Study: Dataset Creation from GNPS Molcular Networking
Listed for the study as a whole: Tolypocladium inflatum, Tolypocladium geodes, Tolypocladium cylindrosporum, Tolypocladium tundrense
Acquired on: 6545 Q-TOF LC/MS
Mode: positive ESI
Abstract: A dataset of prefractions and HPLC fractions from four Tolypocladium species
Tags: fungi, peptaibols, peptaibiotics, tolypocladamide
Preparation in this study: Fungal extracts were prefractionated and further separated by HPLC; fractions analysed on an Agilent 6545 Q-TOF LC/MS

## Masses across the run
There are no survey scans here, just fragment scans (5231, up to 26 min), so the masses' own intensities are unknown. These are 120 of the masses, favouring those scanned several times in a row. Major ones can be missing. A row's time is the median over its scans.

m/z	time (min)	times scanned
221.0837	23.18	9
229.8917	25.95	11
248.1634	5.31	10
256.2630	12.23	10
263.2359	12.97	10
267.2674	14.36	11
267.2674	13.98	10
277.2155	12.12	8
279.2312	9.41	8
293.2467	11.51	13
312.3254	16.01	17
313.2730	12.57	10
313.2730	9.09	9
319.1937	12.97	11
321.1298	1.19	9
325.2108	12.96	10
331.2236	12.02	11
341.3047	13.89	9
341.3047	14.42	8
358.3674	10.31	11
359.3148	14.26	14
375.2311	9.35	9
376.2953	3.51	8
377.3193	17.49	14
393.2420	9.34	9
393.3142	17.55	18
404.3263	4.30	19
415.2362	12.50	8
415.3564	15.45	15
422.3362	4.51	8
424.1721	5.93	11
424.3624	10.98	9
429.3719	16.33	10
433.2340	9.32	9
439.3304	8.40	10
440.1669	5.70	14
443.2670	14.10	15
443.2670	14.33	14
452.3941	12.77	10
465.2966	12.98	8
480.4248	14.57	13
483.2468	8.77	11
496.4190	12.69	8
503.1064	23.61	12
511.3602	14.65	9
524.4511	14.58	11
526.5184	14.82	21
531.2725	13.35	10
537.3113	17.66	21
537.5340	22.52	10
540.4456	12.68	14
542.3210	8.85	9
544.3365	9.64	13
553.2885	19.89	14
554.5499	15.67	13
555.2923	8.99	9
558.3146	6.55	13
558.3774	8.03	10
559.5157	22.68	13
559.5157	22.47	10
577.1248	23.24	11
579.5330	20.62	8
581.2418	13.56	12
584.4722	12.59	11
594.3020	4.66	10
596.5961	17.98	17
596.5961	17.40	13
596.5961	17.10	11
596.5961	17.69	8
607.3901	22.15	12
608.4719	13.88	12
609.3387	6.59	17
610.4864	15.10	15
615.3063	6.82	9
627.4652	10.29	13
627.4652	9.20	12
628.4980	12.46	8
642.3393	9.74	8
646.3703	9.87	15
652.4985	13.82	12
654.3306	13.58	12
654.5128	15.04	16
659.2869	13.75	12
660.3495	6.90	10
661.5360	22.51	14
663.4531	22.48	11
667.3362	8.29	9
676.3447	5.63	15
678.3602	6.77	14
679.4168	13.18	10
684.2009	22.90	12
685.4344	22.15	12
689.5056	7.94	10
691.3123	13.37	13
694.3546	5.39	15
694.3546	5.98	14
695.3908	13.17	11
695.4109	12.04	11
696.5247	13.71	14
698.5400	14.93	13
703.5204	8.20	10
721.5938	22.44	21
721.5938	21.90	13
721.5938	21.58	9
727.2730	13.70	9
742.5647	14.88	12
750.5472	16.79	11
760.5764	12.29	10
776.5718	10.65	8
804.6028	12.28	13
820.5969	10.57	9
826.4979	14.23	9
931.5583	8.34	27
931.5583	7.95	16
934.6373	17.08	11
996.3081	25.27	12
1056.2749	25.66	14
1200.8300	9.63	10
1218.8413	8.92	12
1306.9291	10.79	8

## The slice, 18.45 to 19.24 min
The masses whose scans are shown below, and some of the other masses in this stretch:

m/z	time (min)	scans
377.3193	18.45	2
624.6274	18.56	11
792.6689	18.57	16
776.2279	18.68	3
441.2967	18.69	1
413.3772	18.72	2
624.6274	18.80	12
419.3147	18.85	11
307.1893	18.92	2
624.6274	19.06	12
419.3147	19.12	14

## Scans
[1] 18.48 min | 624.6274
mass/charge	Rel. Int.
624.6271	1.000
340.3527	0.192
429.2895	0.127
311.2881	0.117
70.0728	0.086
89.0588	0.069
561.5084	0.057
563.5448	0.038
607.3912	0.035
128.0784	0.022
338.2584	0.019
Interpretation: The ion is C40H82NO3+. This scan alone may not settle the call.

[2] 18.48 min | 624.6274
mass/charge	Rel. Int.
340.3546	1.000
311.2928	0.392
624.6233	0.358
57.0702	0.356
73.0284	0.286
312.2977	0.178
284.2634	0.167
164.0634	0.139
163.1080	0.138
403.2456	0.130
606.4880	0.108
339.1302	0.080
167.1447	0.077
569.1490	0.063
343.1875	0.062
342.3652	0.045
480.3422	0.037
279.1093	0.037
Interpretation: The ion is C40H82NO3+. This scan alone may not settle the call.

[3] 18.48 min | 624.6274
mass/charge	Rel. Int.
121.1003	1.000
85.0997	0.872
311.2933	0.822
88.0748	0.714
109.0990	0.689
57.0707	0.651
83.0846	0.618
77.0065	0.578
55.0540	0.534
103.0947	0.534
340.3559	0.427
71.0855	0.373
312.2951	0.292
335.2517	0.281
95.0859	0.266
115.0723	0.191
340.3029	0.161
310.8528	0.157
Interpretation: Best ion formula, uncertain: C40H82NO3+.
Annotated peaks: 55.0540 = C4H7+; 57.0707 = C4H9+; 71.0855 = C5H11+; 83.0846 = C6H11+; 95.0859 = C7H11+; 121.1003 = C9H13+; 311.2933 = C20H39O2+; 340.3559 = C22H46NO+

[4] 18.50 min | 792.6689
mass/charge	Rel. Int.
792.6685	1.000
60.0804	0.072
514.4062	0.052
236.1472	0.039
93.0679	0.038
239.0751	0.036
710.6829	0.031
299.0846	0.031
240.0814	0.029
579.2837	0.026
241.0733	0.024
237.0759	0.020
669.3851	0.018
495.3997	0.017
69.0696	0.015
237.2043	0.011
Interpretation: Best ion formula, uncertain: C48H90NO7+.

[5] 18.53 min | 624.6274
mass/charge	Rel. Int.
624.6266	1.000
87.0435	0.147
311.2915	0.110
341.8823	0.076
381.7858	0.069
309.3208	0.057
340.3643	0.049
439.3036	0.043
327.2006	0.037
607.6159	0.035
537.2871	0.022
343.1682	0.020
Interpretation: Best ion formula, uncertain: C40H82NO3+.

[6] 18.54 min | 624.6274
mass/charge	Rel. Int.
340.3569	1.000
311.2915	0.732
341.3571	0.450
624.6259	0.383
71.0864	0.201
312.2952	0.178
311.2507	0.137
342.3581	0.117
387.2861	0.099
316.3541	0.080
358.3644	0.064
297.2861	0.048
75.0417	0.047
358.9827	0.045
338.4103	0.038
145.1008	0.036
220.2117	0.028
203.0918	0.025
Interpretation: The ion is C40H82NO3+. This scan alone may not settle the call.

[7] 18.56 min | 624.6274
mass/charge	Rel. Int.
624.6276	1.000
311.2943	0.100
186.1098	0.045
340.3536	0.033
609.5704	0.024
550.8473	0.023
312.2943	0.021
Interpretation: Best ion formula, uncertain: C40H82NO3+.

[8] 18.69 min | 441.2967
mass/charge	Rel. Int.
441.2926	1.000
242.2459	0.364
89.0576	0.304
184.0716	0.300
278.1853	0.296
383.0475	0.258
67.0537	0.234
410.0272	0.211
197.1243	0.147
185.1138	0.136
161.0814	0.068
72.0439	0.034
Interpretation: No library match. No formula scored well. Small ions: 72.0439 C3H6NO+, 67.0537 C5H7+.

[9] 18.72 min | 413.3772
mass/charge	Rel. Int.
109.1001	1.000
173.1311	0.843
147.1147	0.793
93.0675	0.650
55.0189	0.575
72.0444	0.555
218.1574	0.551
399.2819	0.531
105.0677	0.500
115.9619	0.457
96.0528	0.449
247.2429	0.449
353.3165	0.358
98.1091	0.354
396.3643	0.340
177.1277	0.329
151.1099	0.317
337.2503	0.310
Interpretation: Best ion formula, uncertain: C29H49O+. Much of the strong signal is not assigned to this ion.

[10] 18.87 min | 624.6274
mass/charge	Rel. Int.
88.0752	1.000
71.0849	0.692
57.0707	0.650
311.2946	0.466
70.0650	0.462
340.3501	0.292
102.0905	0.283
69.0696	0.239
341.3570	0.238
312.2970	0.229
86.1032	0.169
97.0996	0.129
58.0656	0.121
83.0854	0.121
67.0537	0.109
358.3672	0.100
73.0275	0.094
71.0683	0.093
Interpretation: The ion is C40H82NO3+. Class: Fatty Acyls.
Annotated peaks: 57.0707 = C4H9+; 58.0656 = C3H8N+; 67.0537 = C5H7+; 69.0696 = C5H9+; 70.0650 = C4H8N+; 71.0849 = C5H11+; 73.0275 = C3H5O2+; 83.0854 = C6H11+; 88.0752 = C4H10NO+; 102.0905 = C5H12NO+; 311.2946 = C20H39O2+; 358.3672 = C22H48NO2+
Ranked candidates for C40H81NO3 [M+H]+: 2-[2-hydroxyethyl(octadecyl)amino]ethyl octadecanoate, CCCCCCCCCCCCCCCCCCN(CCO)CCOC(=O)CCCCCCCCCCCCCCCCC, p=0.48; other, p=0.52

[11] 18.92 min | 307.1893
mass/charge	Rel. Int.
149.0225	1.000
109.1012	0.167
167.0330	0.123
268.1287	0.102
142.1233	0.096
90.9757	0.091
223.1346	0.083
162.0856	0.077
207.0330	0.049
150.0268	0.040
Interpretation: Tentatively Dipentyl phthalate, CCCCCOC(=O)c1ccccc1C(=O)OCCCCC or a related isomer (C18H26O4, [M+H]+). Class: Benzene and substituted derivatives.
Annotated peaks: 109.1012 = C8H13+; 149.0225 = C8H5O3+; 167.0330 = C8H7O4+
Ranked candidates for C18H26O4 [M+H]+: Dipentyl phthalate, CCCCCOC(=O)c1ccccc1C(=O)OCCCCC, p=0.37; other, p=0.63

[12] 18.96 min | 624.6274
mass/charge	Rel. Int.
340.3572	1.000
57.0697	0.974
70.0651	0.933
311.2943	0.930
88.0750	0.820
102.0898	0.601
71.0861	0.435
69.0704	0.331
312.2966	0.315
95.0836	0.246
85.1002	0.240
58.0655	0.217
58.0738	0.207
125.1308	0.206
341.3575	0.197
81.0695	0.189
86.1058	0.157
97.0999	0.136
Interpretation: The ion is C40H82NO3+.
Annotated peaks: 57.0697 = C4H9+; 58.0655 = C3H8N+; 69.0704 = C5H9+; 70.0651 = C4H8N+; 71.0861 = C5H11+; 81.0695 = C6H9+; 85.1002 = C6H13+; 88.0750 = C4H10NO+; 311.2943 = C20H39O2+; 340.3572 = C22H46NO+
Ranked candidates for C40H81NO3 [M+H]+: 2-[2-hydroxyethyl(octadecyl)amino]ethyl octadecanoate, CCCCCCCCCCCCCCCCCCN(CCO)CCOC(=O)CCCCCCCCCCCCCCCCC, p=0.48; other, p=0.52

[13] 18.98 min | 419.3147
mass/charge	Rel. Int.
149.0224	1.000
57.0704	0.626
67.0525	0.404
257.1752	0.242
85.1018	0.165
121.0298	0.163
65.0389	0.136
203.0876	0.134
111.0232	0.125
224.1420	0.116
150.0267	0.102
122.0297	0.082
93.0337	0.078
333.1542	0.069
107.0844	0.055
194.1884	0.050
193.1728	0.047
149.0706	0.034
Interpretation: C26H43O4+; most likely C26H42O4 as [M+H]+. No structure assigned.
Annotated peaks: 57.0704 = C4H9+; 65.0389 = C5H5+; 85.1018 = C6H13+; 93.0337 = C6H5O+; 107.0844 = C8H11+; 149.0224 = C8H5O3+; 257.1752 = C14H25O4+
Ranked candidates for C26H42O4 [M+H]+: Diisononyl phthalate, CC(C)CCCCCCOC(=O)c1ccccc1C(=O)OCCCCCCC(C)C, p=0.15; Octyl decyl phthalate, CCCCCCCCCCOC(=O)c1ccccc1C(=O)OCCCCCCCC, p=0.07; Dinonyl phthalate, CCCCCCCCCOC(=O)c1ccccc1C(=O)OCCCCCCCCC, p=0.05; 2-(16-methylheptadecoxycarbonyl)benzoic acid, CC(C)CCCCCCCCCCCCCCCOC(=O)c1ccccc1C(=O)O, p=0.04; bis(4,5,5-trimethylhexyl) benzene-1,2-dicarboxylate, CC(CCCOC(=O)c1ccccc1C(=O)OCCCC(C)C(C)(C)C)C(C)(C)C, p=0.04; other, p=0.65

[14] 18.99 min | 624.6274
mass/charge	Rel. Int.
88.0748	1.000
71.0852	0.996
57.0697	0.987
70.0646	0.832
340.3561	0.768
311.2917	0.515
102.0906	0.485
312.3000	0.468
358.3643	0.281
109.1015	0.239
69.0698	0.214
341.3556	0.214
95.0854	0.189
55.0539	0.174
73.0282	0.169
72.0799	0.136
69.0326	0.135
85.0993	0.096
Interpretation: The ion is C40H82NO3+. Class: Fatty Acyls.
Annotated peaks: 55.0539 = C4H7+; 57.0697 = C4H9+; 69.0326 = C4H5O+; 69.0698 = C5H9+; 70.0646 = C4H8N+; 71.0852 = C5H11+; 72.0799 = C4H10N+; 73.0282 = C3H5O2+; 88.0748 = C4H10NO+; 95.0854 = C7H11+; 102.0906 = C5H12NO+; 109.1015 = C8H13+; 340.3561 = C22H46NO+
Ranked candidates for C40H81NO3 [M+H]+: 2-[2-hydroxyethyl(octadecyl)amino]ethyl octadecanoate, CCCCCCCCCCCCCCCCCCN(CCO)CCOC(=O)CCCCCCCCCCCCCCCCC, p=0.48; other, p=0.52

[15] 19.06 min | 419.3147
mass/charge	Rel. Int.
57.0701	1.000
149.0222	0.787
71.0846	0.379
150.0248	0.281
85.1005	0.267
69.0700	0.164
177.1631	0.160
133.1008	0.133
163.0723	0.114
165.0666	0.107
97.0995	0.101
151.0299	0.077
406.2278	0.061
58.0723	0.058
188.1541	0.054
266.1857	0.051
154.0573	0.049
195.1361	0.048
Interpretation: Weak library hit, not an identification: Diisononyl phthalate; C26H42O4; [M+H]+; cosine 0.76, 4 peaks. No formula scored well. Small ions: 133.1008 C10H13+, 85.1005 C6H13+, 71.0846 C5H11+, 69.0700 C5H9+, 57.0701 C4H9+.

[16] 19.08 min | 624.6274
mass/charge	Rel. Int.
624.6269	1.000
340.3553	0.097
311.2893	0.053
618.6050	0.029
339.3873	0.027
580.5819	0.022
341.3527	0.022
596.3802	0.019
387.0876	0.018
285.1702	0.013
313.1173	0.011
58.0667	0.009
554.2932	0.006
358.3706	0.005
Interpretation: Best ion formula, uncertain: C40H82NO3+.

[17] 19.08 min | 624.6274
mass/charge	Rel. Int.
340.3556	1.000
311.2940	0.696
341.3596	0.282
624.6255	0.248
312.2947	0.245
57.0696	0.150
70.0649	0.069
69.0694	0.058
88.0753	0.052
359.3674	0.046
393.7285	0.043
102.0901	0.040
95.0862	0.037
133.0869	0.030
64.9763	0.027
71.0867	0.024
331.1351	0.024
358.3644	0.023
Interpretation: Likely 2-[2-hydroxyethyl(octadecyl)amino]ethyl octadecanoate, CCCCCCCCCCCCCCCCCCN(CCO)CCOC(=O)CCCCCCCCCCCCCCCCC or a close isomer (C40H81NO3, [M+H]+). Class: Fatty Acyls.
Annotated peaks: 57.0696 = C4H9+; 69.0694 = C5H9+; 70.0649 = C4H8N+; 88.0753 = C4H10NO+; 311.2940 = C20H39O2+; 340.3556 = C22H46NO+; 624.6255 = precursor

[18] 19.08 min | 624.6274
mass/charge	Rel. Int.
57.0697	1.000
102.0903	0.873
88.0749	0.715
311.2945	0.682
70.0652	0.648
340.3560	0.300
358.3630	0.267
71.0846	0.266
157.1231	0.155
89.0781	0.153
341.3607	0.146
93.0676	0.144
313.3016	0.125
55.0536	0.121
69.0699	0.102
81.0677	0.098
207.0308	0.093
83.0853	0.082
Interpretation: The ion is C40H82NO3+. Class: Fatty Acyls.
Annotated peaks: 55.0536 = C4H7+; 57.0697 = C4H9+; 69.0699 = C5H9+; 70.0652 = C4H8N+; 71.0846 = C5H11+; 83.0853 = C6H11+; 88.0749 = C4H10NO+; 102.0903 = C5H12NO+; 157.1231 = C9H17O2+; 311.2945 = C20H39O2+; 340.3560 = C22H46NO+
Ranked candidates for C40H81NO3 [M+H]+: 2-[2-hydroxyethyl(octadecyl)amino]ethyl octadecanoate, CCCCCCCCCCCCCCCCCCN(CCO)CCOC(=O)CCCCCCCCCCCCCCCCC, p=0.48; other, p=0.52

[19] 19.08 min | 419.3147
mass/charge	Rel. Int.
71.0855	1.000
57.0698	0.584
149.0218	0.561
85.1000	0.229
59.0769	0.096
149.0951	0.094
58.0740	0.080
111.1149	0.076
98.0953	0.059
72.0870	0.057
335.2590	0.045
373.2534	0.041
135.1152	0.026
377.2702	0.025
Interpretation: C26H43O4+; most likely C26H42O4 as [M+H]+. No structure assigned. This scan alone may not settle the call.
Annotated peaks: 57.0698 = C4H9+; 71.0855 = C5H11+; 149.0951 = C10H13O+; 335.2590 = C21H35O3+ (C5H8O lost)
Ranked candidates for C26H42O4 [M+H]+: Diisononyl phthalate, CC(C)CCCCCCOC(=O)c1ccccc1C(=O)OCCCCCCC(C)C, p=0.10; CC(C)CCCCCCCCOC(=O)c1ccccc1C(=O)OCCCCC(C)C, p=0.04; Octyl decyl phthalate, CCCCCCCCCCOC(=O)c1ccccc1C(=O)OCCCCCCCC, p=0.04; Dinonyl phthalate, CCCCCCCCCOC(=O)c1ccccc1C(=O)OCCCCCCCCC, p=0.04; other, p=0.78

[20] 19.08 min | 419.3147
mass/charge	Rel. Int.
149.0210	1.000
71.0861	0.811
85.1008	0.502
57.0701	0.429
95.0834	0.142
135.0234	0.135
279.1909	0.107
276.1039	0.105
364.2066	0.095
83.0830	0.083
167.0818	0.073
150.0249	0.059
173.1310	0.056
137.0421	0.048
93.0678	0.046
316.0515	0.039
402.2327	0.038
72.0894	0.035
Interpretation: C26H43O4+; most likely C26H42O4 as [M+H]+. No structure assigned. Class: Benzene and substituted derivatives. This scan alone may not settle the call.
Annotated peaks: 57.0701 = C4H9+; 71.0861 = C5H11+; 85.1008 = C6H13+
Ranked candidates for C26H42O4 [M+H]+: Diisononyl phthalate, CC(C)CCCCCCOC(=O)c1ccccc1C(=O)OCCCCCCC(C)C, p=0.10; CC(C)CCCCCCCCOC(=O)c1ccccc1C(=O)OCCCCC(C)C, p=0.04; Octyl decyl phthalate, CCCCCCCCCCOC(=O)c1ccccc1C(=O)OCCCCCCCC, p=0.04; Dinonyl phthalate, CCCCCCCCCOC(=O)c1ccccc1C(=O)OCCCCCCCCC, p=0.04; other, p=0.78

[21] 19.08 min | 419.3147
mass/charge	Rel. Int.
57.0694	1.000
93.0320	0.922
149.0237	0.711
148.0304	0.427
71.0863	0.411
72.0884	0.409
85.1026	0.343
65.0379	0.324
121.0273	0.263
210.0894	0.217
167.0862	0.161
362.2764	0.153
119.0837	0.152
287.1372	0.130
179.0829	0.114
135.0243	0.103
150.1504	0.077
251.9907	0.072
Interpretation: Tentatively Diisononyl phthalate, CC(C)CCCCCCOC(=O)c1ccccc1C(=O)OCCCCCCC(C)C or a related isomer (C26H42O4, [M+H]+). Class: Benzene and substituted derivatives.
Annotated peaks: 57.0694 = C4H9+; 65.0379 = C5H5+; 71.0863 = C5H11+; 121.0273 = C7H5O2+; 149.0237 = C8H5O3+; 167.0862 = C13H11+; 210.0894 = C11H14O4+•

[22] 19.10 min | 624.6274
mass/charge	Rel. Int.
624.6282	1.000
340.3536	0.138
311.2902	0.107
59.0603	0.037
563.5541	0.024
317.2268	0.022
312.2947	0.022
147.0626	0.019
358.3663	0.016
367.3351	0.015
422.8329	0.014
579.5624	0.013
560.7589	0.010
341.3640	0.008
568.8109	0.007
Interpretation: Best ion formula, uncertain: C40H82NO3+.

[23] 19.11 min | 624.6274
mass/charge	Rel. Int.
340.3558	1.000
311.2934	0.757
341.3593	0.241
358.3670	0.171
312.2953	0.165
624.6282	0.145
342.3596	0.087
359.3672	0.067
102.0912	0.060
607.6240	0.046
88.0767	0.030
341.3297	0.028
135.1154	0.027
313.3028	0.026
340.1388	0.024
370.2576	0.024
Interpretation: Tentatively 2-[2-hydroxyethyl(octadecyl)amino]ethyl octadecanoate, CCCCCCCCCCCCCCCCCCN(CCO)CCOC(=O)CCCCCCCCCCCCCCCCC or a related isomer (C40H81NO3, [M+H]+). Class: Fatty Acyls.
Annotated peaks: 102.0912 = C5H12NO+; 311.2934 = C20H39O2+; 340.3558 = C22H46NO+; 358.3670 = C22H48NO2+; 624.6282 = precursor

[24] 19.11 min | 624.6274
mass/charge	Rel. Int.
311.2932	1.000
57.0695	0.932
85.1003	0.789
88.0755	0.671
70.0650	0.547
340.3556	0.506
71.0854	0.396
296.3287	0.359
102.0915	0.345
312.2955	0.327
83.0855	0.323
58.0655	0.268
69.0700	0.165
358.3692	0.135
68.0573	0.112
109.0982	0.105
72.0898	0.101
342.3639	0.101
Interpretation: The ion is C40H82NO3+. Class: Fatty Acyls.
Annotated peaks: 57.0695 = C4H9+; 58.0655 = C3H8N+; 69.0700 = C5H9+; 70.0650 = C4H8N+; 71.0854 = C5H11+; 83.0855 = C6H11+; 85.1003 = C6H13+; 88.0755 = C4H10NO+; 102.0915 = C5H12NO+; 311.2932 = C20H39O2+; 340.3556 = C22H46NO+; 358.3692 = C22H48NO2+
Ranked candidates for C40H81NO3 [M+H]+: 2-[2-hydroxyethyl(octadecyl)amino]ethyl octadecanoate, CCCCCCCCCCCCCCCCCCN(CCO)CCOC(=O)CCCCCCCCCCCCCCCCC, p=0.48; other, p=0.52

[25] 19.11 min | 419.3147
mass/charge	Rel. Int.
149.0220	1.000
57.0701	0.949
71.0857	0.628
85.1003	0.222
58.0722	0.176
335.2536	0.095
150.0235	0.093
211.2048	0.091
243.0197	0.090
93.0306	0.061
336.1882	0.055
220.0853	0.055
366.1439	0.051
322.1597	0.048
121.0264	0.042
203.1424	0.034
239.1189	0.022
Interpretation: C26H43O4+; most likely C26H42O4 as [M+H]+. No structure assigned. Class: Benzene and substituted derivatives. This scan alone may not settle the call.
Annotated peaks: 57.0701 = C4H9+; 71.0857 = C5H11+; 85.1003 = C6H13+; 211.2048 = C14H27O+
Ranked candidates for C26H42O4 [M+H]+: Diisononyl phthalate, CC(C)CCCCCCOC(=O)c1ccccc1C(=O)OCCCCCCC(C)C, p=0.10; CC(C)CCCCCCCCOC(=O)c1ccccc1C(=O)OCCCCC(C)C, p=0.04; Octyl decyl phthalate, CCCCCCCCCCOC(=O)c1ccccc1C(=O)OCCCCCCCC, p=0.04; Dinonyl phthalate, CCCCCCCCCOC(=O)c1ccccc1C(=O)OCCCCCCCCC, p=0.04; other, p=0.78

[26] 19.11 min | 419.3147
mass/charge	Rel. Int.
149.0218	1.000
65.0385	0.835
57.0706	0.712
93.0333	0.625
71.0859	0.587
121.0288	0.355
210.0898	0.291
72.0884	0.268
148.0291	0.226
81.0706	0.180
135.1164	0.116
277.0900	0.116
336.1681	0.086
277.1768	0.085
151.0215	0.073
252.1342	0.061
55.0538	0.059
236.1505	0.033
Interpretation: Tentatively Diisononyl phthalate, CC(C)CCCCCCOC(=O)c1ccccc1C(=O)OCCCCCCC(C)C or a related isomer (C26H42O4, [M+H]+).
Annotated peaks: 55.0538 = C4H7+; 57.0706 = C4H9+; 65.0385 = C5H5+; 71.0859 = C5H11+; 81.0706 = C6H9+; 93.0333 = C6H5O+; 121.0288 = C7H5O2+; 135.1164 = C10H15+

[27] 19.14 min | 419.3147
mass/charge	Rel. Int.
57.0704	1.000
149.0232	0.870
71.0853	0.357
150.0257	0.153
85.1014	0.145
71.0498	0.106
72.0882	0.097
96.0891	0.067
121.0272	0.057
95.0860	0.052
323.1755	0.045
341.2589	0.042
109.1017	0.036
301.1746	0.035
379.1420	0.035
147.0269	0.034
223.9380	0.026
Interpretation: Neutral formula C26H42O4 ([M+H]+); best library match Diisononyl phthalate, SMILES CC(C)CCCCCCOC(=O)c1ccccc1C(=O)OCCCCCCC(C)C. A positional isomer or stereoisomer could give the same spectrum.
Annotated peaks: 57.0704 = C4H9+; 71.0853 = C5H11+; 85.1014 = C6H13+; 121.0272 = C7H5O2+; 149.0232 = C8H5O3+

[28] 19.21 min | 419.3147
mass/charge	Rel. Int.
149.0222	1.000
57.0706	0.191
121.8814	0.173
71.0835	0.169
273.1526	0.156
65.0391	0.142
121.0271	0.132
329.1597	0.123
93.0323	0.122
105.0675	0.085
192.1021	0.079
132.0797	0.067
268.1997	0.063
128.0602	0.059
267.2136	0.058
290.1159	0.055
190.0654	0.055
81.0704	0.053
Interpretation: C26H43O4+; most likely C26H42O4 as [M+H]+. No structure assigned.
Annotated peaks: 57.0706 = C4H9+; 65.0391 = C5H5+; 81.0704 = C6H9+; 93.0323 = C6H5O+; 149.0222 = C8H5O3+
Ranked candidates for C26H42O4 [M+H]+: Diisononyl phthalate, CC(C)CCCCCCOC(=O)c1ccccc1C(=O)OCCCCCCC(C)C, p=0.07; Dinonyl phthalate, CCCCCCCCCOC(=O)c1ccccc1C(=O)OCCCCCCCCC, p=0.05; Octyl decyl phthalate, CCCCCCCCCCOC(=O)c1ccccc1C(=O)OCCCCCCCC, p=0.05; CC(C)CCCCCCCCOC(=O)c1ccccc1C(=O)OCCCCC(C)C, p=0.05; other, p=0.78

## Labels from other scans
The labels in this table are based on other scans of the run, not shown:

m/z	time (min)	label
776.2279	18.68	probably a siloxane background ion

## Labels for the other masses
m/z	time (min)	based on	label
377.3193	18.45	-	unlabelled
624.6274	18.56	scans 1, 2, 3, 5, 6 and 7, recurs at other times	probably C40H82NO3+ (perhaps background, or a peak's tail)
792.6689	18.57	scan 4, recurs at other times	tentatively C48H90NO7+ (perhaps background, or a peak's tail)
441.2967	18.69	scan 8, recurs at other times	unlabelled (perhaps background, or a peak's tail)
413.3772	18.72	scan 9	tentatively C29H49O+ (the spectrum may be mixed)
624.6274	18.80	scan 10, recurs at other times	C40H82NO3+ (perhaps background, or a peak's tail)
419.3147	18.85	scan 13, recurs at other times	probably C26H42O4 [M+H]+ (perhaps background, or a peak's tail)
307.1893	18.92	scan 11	tentatively Dipentyl phthalate or an isomer, C18H26O4 [M+H]+, usually a lab contaminant
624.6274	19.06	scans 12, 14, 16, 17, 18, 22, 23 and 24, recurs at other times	likely 2-[2-hydroxyethyl(octadecyl)amino]ethyl octadecanoate or an isomer, C40H81NO3 [M+H]+, usually a lab contaminant (perhaps background, or a peak's tail)
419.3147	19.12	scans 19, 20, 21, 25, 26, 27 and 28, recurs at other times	putatively Diisononyl phthalate or an isomer, C26H42O4 [M+H]+, usually a lab contaminant (perhaps background, or a peak's tail)